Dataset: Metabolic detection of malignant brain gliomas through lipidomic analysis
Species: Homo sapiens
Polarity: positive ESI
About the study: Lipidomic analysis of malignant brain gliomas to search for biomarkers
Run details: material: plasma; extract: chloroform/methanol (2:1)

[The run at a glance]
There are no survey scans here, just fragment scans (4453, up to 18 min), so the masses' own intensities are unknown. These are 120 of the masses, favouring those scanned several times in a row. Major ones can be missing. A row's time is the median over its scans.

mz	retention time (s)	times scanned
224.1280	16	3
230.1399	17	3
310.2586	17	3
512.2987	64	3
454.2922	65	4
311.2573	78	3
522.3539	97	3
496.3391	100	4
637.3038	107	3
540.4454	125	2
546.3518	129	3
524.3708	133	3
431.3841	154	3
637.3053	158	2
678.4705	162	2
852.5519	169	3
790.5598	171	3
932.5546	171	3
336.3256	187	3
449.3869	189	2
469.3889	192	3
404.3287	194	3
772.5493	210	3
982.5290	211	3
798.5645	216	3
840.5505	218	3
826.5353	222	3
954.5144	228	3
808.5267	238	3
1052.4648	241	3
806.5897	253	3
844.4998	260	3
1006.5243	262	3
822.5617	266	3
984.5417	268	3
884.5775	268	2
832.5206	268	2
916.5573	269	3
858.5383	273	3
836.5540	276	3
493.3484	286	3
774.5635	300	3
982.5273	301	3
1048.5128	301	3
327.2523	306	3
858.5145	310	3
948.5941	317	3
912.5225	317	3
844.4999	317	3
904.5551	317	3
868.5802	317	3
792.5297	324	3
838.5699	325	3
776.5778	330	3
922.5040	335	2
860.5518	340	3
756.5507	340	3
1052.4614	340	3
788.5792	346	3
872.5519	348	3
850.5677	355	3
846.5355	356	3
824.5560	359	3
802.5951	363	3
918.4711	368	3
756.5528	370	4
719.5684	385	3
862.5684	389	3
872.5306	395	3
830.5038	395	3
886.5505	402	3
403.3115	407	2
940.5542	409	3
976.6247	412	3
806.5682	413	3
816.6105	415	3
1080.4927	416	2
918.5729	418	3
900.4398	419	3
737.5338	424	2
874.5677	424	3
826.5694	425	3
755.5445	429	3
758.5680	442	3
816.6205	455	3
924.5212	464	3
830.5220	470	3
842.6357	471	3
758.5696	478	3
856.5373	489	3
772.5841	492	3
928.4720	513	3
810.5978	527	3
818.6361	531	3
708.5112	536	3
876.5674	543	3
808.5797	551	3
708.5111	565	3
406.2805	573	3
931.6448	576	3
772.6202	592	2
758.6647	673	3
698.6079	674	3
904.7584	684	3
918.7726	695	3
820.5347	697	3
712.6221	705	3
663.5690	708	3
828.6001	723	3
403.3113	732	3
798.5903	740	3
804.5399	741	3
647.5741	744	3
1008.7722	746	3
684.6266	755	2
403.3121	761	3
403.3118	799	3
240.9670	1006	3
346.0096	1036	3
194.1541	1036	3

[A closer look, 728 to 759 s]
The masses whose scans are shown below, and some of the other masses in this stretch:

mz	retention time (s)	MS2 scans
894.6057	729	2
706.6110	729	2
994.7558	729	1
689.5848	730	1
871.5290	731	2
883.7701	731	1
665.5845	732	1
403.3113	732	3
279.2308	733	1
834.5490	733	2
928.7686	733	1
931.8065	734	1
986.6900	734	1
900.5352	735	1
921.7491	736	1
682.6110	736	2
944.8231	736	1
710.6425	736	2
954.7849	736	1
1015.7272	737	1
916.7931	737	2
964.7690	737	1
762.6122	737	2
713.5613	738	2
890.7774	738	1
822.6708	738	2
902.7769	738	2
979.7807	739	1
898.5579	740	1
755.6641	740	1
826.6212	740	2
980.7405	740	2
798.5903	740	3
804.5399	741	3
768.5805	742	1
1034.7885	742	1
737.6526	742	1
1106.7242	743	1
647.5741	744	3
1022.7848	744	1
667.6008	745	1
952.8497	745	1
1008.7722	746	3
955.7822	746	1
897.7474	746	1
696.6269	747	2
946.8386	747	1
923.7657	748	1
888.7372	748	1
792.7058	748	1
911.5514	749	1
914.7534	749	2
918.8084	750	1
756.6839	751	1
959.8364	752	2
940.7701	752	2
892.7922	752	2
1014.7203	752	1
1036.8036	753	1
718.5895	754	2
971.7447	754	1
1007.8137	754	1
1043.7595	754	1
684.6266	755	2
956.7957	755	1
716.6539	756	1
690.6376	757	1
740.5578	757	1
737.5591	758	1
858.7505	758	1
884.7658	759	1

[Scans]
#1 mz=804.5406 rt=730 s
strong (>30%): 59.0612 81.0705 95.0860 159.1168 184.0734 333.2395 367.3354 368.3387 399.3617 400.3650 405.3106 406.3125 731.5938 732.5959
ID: By mass alone: 159.1168 C12H15+, 95.0860 C7H11+, 81.0705 C6H9+, 59.0612 C2H7N2+.

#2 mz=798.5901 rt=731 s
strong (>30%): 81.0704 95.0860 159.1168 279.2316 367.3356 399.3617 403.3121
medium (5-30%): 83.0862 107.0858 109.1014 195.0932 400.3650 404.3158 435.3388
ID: By mass alone: 159.1168 C12H15+, 109.1014 C8H13+, 107.0858 C8H11+, 95.0860 C7H11+, 83.0862 C6H11+, 81.0704 C6H9+.

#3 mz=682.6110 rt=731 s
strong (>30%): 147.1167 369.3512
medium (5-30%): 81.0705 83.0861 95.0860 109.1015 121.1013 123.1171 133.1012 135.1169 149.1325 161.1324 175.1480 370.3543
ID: Likely the lipid CE 18:2;O (C45H76O3, [M+NH4]+).
Annotated peaks:
  81.0705: C6H9+
  83.0861: C6H11+
  95.0860: C7H11+
  109.1015: C8H13+
  121.1013: C9H13+
  123.1171: C9H15+
  133.1012: C10H13+
  135.1169: C10H15+
  147.1167: C11H15+
  149.1325: C11H17+
  161.1324: C12H17+
  175.1480: C13H19+
  369.3512: C27H45+

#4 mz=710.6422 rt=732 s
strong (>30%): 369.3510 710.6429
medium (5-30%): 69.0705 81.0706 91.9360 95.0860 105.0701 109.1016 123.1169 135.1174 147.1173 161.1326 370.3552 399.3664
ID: Tentatively the lipid CE 20:2;O (C47H80O3, [M+NH4]+).
Annotated peaks:
  69.0705: C5H9+
  81.0706: C6H9+
  95.0860: C7H11+
  105.0701: C8H9+
  109.1016: C8H13+
  123.1169: C9H15+
  135.1174: C10H15+
  147.1173: C11H15+
  161.1326: C12H17+
  369.3510: C27H45+
  710.6429: C47H84NO3+ precursor

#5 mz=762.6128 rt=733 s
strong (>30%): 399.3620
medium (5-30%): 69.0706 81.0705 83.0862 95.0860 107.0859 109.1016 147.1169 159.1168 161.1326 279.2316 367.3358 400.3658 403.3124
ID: By mass alone: 161.1326 C12H17+, 159.1168 C12H15+, 147.1169 C11H15+, 109.1016 C8H13+, 107.0859 C8H11+, 95.0860 C7H11+, 83.0862 C6H11+, 81.0705 C6H9+, 69.0706 C5H9+.

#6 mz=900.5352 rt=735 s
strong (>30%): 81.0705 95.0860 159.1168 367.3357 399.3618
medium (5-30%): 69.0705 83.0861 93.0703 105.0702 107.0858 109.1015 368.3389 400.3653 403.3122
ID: By mass alone: 159.1168 C12H15+, 109.1015 C8H13+, 107.0858 C8H11+, 105.0702 C8H9+, 95.0860 C7H11+, 93.0703 C7H9+, 83.0861 C6H11+, 81.0705 C6H9+, 69.0705 C5H9+.

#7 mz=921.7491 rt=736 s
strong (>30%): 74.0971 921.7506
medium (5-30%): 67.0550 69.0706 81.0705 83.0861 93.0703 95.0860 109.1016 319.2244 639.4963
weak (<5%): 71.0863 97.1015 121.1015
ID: The ion is C57H102NaO7+. Class: Glycerolipids.
Annotated peaks:
  67.0550: C5H7+
  69.0706: C5H9+
  71.0863: C5H11+
  81.0705: C6H9+
  83.0861: C6H11+
  93.0703: C7H9+
  95.0860: C7H11+
  97.1015: C7H13+
  109.1016: C8H13+
  121.1015: C9H13+
  319.2244: C18H32NaO3+
  921.7506: C57H102NaO7+ precursor

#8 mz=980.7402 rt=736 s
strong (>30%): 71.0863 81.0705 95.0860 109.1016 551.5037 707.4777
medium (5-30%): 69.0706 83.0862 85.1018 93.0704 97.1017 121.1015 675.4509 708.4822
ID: By mass alone: 121.1015 C9H13+, 109.1016 C8H13+, 97.1017 C7H13+, 95.0860 C7H11+, 93.0704 C7H9+, 85.1018 C6H13+, 83.0862 C6H11+, 81.0705 C6H9+, 71.0863 C5H11+, 69.0706 C5H9+.

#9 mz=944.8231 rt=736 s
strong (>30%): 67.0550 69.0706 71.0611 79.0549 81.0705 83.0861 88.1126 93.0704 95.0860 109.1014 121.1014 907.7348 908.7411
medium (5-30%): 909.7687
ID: By mass alone: 121.1014 C9H13+, 109.1014 C8H13+, 95.0860 C7H11+, 93.0704 C7H9+, 88.1126 C5H14N+, 83.0861 C6H11+, 81.0705 C6H9+, 79.0549 C6H7+, 71.0611 C3H7N2+, 69.0706 C5H9+, 67.0550 C5H7+.

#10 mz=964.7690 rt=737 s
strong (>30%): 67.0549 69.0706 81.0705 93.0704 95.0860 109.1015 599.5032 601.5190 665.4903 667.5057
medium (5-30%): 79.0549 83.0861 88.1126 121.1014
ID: Best ion formula, uncertain: C59H107KNO6+. Another ion of the same compound would help confirm this.
Annotated peaks:
  67.0549: C5H7+
  69.0706: C5H9+
  79.0549: C6H7+
  81.0705: C6H9+
  83.0861: C6H11+
  88.1126: C5H14N+
  93.0704: C7H9+
  95.0860: C7H11+
  109.1015: C8H13+
  121.1014: C9H13+
  599.5032: C39H67O4+
  601.5190: C39H69O4+
  665.4903: C41H70KO4+
  667.5057: C41H72KO4+

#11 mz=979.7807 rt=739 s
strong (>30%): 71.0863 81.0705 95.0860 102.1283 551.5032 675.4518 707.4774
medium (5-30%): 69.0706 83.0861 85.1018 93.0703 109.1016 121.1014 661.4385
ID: By mass alone: 121.1014 C9H13+, 109.1016 C8H13+, 102.1283 C6H16N+, 95.0860 C7H11+, 93.0703 C7H9+, 85.1018 C6H13+, 83.0861 C6H11+, 81.0705 C6H9+, 71.0863 C5H11+, 69.0706 C5H9+.

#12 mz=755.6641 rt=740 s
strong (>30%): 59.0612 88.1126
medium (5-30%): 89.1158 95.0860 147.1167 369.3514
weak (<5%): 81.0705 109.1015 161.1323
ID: Best ion formula, uncertain: C48H87N2O4+. Another ion of the same compound would help confirm this.
Annotated peaks:
  59.0612: C2H7N2+
  81.0705: C6H9+
  88.1126: C5H14N+
  95.0860: C7H11+
  109.1015: C8H13+
  147.1167: C11H15+
  161.1323: C12H17+
  369.3514: C27H45+

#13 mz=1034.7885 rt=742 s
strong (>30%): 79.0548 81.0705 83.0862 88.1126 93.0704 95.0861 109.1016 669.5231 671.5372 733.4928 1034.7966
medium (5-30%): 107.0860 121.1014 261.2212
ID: By mass alone: 121.1014 C9H13+, 109.1016 C8H13+, 107.0860 C8H11+, 95.0861 C7H11+, 93.0704 C7H9+, 88.1126 C5H14N+, 83.0862 C6H11+, 81.0705 C6H9+, 79.0548 C6H7+.

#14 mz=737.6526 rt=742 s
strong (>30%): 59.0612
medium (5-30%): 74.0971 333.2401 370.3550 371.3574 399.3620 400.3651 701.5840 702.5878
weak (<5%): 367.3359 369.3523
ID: Best ion formula, uncertain: C48H85N2O3+. Another ion of the same compound would help confirm this.
Annotated peaks:
  59.0612: C2H7N2+
  74.0971: C4H12N+
  367.3359: C27H43+
  369.3523: C27H45+

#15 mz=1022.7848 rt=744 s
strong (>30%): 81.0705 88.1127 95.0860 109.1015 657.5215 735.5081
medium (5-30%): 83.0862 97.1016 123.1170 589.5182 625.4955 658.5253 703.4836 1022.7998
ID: By mass alone: 123.1170 C9H15+, 109.1015 C8H13+, 97.1016 C7H13+, 95.0860 C7H11+, 88.1127 C5H14N+, 83.0862 C6H11+, 81.0705 C6H9+.

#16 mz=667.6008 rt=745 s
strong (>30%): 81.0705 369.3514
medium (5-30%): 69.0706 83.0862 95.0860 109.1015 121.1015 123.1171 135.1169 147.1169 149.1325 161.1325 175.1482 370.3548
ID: Likely the lipid CE 18:1;O (C45H78O3, [M+H]+).
Annotated peaks:
  69.0706: C5H9+
  81.0705: C6H9+
  83.0862: C6H11+
  95.0860: C7H11+
  109.1015: C8H13+
  121.1015: C9H13+
  123.1171: C9H15+
  135.1169: C10H15+
  147.1169: C11H15+
  149.1325: C11H17+
  161.1325: C12H17+
  175.1482: C13H19+
  369.3514: C27H45+

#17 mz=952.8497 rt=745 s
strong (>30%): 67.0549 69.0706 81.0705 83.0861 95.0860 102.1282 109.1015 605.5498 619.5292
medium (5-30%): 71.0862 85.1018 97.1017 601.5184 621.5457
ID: By mass alone: 109.1015 C8H13+, 102.1282 C6H16N+, 97.1017 C7H13+, 95.0860 C7H11+, 85.1018 C6H13+, 83.0861 C6H11+, 81.0705 C6H9+, 71.0862 C5H11+, 69.0706 C5H9+, 67.0549 C5H7+.

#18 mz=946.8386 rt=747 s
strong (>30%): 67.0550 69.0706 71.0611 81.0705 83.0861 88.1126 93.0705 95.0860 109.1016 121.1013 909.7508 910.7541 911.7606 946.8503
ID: Best ion formula, uncertain: C59H112NO7+.
Annotated peaks:
  67.0550: C5H7+
  69.0706: C5H9+
  81.0705: C6H9+
  83.0861: C6H11+
  93.0705: C7H9+
  95.0860: C7H11+
  109.1016: C8H13+
  121.1013: C9H13+
  946.8503: C59H112NO7+ precursor

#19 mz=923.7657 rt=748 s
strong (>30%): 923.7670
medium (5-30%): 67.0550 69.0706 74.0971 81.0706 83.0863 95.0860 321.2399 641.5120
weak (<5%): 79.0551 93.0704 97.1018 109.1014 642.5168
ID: Best ion formula, uncertain: C57H104NaO7+.
Annotated peaks:
  67.0550: C5H7+
  69.0706: C5H9+
  79.0551: C6H7+
  81.0706: C6H9+
  83.0863: C6H11+
  93.0704: C7H9+
  95.0860: C7H11+
  97.1018: C7H13+
  109.1014: C8H13+
  321.2399: C18H34NaO3+
  923.7670: C57H104NaO7+ precursor

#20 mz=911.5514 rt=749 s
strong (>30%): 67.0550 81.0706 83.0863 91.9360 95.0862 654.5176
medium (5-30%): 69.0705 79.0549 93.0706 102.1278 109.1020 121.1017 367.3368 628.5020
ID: By mass alone: 121.1017 C9H13+, 109.1020 C8H13+, 102.1278 C6H16N+, 95.0862 C7H11+, 93.0706 C7H9+, 83.0863 C6H11+, 81.0706 C6H9+, 79.0549 C6H7+, 69.0705 C5H9+, 67.0550 C5H7+.

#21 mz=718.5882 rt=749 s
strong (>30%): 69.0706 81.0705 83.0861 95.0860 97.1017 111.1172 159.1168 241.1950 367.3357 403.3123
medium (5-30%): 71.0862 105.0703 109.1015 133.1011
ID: By mass alone: 159.1168 C12H15+, 133.1011 C10H13+, 111.1172 C8H15+, 109.1015 C8H13+, 105.0703 C8H9+, 97.1017 C7H13+, 95.0860 C7H11+, 83.0861 C6H11+, 81.0705 C6H9+, 71.0862 C5H11+, 69.0706 C5H9+. Formula candidates: C44H81NO4P+, score 0.15.

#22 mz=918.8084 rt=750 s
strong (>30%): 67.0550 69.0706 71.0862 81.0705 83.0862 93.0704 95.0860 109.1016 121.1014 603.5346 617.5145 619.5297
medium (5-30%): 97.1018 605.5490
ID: Likely formula C57H104O7 ([M+NH4]+, ion C57H108NO7+). A better scan would help confirm this.
Annotated peaks:
  67.0550: C5H7+
  69.0706: C5H9+
  71.0862: C5H11+
  81.0705: C6H9+
  83.0862: C6H11+
  93.0704: C7H9+
  95.0860: C7H11+
  97.1018: C7H13+
  109.1016: C8H13+
  121.1014: C9H13+
  603.5346: C39H71O4+
  605.5490: C39H73O4+
  617.5145: C39H69O5+
  619.5297: C39H71O5+

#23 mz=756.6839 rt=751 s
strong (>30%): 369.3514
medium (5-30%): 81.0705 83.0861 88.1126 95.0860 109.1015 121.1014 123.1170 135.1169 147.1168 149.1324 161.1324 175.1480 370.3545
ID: Formula candidates: C49H90NO4+, score 0.68. Under C49H90NO4+: fragments: 369.3514 C27H45+, 175.1480 C13H19+, 161.1324 C12H17+, 149.1324 C11H17+, 147.1168 C11H15+, 135.1169 C10H15+, 123.1170 C9H15+, 121.1014 C9H13+, 109.1015 C8H13+, 95.0860 C7H11+, 83.0861 C6H11+, 81.0705 C6H9+.

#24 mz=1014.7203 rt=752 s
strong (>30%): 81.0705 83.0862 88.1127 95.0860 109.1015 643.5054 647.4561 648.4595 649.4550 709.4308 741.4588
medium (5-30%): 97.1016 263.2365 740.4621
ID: By mass alone: 109.1015 C8H13+, 97.1016 C7H13+, 95.0860 C7H11+, 88.1127 C5H14N+, 83.0862 C6H11+, 81.0705 C6H9+.

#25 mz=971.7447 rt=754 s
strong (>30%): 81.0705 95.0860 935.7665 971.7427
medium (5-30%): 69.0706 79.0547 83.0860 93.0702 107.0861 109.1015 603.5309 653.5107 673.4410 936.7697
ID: Best ion formula, uncertain: C61H104KO6+. Another ion of the same compound would help confirm this.
Annotated peaks:
  69.0706: C5H9+
  79.0547: C6H7+
  81.0705: C6H9+
  83.0860: C6H11+
  93.0702: C7H9+
  95.0860: C7H11+
  107.0861: C8H11+
  109.1015: C8H13+
  603.5309: C41H72K+
  971.7427: C61H104KO6+ precursor

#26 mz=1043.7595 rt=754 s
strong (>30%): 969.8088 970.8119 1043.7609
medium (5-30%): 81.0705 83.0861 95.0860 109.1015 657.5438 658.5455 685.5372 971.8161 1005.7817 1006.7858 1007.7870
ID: Mass differences fit HCl to 1007.7870. By mass alone: 109.1015 C8H13+, 95.0860 C7H11+, 83.0861 C6H11+, 81.0705 C6H9+.

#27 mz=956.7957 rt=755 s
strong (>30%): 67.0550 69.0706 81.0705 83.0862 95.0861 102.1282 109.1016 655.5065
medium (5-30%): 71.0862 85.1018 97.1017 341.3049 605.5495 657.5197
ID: By mass alone: 109.1016 C8H13+, 102.1282 C6H16N+, 97.1017 C7H13+, 95.0861 C7H11+, 85.1018 C6H13+, 83.0862 C6H11+, 81.0705 C6H9+, 71.0862 C5H11+, 69.0706 C5H9+, 67.0550 C5H7+.

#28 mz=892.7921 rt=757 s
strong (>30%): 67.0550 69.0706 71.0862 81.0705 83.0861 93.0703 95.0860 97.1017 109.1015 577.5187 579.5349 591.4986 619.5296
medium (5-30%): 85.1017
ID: Best ion formula, uncertain: C55H106NO7+.
Annotated peaks:
  67.0550: C5H7+
  69.0706: C5H9+
  71.0862: C5H11+
  81.0705: C6H9+
  83.0861: C6H11+
  85.1017: C6H13+
  93.0703: C7H9+
  95.0860: C7H11+
  97.1017: C7H13+
  109.1015: C8H13+
  577.5187: C37H69O4+
  579.5349: C37H71O4+
  591.4986: C37H67O5+
  619.5296: C39H71O5+

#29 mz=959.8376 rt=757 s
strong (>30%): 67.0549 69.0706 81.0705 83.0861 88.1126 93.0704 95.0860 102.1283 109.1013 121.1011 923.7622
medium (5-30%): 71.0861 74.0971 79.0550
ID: Best ion formula, uncertain: C59H111N2O7+. Another ion of the same compound would help confirm this.
Annotated peaks:
  67.0549: C5H7+
  69.0706: C5H9+
  71.0861: C5H11+
  74.0971: C4H12N+
  79.0550: C6H7+
  81.0705: C6H9+
  83.0861: C6H11+
  88.1126: C5H14N+
  93.0704: C7H9+
  95.0860: C7H11+
  102.1283: C6H16N+
  109.1013: C8H13+
  121.1011: C9H13+

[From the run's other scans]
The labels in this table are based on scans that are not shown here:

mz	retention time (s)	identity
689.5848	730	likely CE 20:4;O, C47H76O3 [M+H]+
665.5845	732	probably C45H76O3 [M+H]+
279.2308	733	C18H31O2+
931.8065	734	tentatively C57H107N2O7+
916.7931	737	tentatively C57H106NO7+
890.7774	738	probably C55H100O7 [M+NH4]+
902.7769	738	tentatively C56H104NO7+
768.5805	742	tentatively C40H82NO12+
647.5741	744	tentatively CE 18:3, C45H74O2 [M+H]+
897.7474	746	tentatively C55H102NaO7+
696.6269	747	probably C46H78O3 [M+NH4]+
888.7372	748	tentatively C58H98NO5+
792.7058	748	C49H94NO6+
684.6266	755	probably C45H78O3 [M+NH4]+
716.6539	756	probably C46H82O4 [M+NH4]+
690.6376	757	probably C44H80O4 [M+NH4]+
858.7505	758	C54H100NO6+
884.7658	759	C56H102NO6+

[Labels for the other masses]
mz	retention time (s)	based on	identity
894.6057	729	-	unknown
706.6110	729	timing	probably [M+NH4]+ of the molecule that gives 689.5848 (likely CE 20:4;O)
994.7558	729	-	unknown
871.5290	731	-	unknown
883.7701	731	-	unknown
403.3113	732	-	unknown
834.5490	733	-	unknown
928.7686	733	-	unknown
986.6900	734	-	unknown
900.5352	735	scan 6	unknown
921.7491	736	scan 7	C57H102NaO7+
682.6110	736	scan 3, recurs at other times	likely CE 18:2;O, C45H76O3 [M+NH4]+ (perhaps background, or a peak's tail)
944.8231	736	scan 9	unknown
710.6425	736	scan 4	tentatively CE 20:2;O, C47H80O3 [M+NH4]+
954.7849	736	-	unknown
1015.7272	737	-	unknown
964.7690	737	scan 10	tentatively C59H107KNO6+
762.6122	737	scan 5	unknown
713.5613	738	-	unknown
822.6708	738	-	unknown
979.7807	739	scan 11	unknown
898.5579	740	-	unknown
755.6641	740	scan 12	tentatively C48H87N2O4+
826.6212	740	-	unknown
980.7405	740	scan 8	unknown
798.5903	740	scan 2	unknown
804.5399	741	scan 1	unknown
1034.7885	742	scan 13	unknown
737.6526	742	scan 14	tentatively C48H85N2O3+
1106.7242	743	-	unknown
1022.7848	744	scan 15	unknown
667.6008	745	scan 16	likely CE 18:1;O, C45H78O3 [M+H]+
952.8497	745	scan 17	unknown
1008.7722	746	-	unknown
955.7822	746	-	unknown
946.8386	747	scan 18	tentatively C59H112NO7+
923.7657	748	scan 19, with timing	probably [M+Na]+ of the molecule that gives 918.8084 (C57H104O7)
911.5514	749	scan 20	unknown
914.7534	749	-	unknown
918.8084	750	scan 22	probably C57H104O7 [M+NH4]+
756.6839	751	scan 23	unknown
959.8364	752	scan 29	tentatively C59H111N2O7+
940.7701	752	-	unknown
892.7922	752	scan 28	tentatively C55H106NO7+
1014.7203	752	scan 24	unknown
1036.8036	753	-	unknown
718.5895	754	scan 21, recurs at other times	unknown (perhaps background, or a peak's tail)
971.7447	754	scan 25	tentatively C61H104KO6+
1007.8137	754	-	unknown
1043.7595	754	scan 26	unknown
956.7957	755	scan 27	unknown
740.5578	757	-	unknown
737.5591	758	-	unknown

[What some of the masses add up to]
- At 730 s, 2 masses probably come from one molecule, likely CE 20:4;O (C47H76O3): 689.5848 [M+H]+ and 706.6110 [M+NH4]+.
- At 750 s, 2 masses probably come from one molecule, C57H104O7: 918.8084 [M+NH4]+ and 923.7657 [M+Na]+.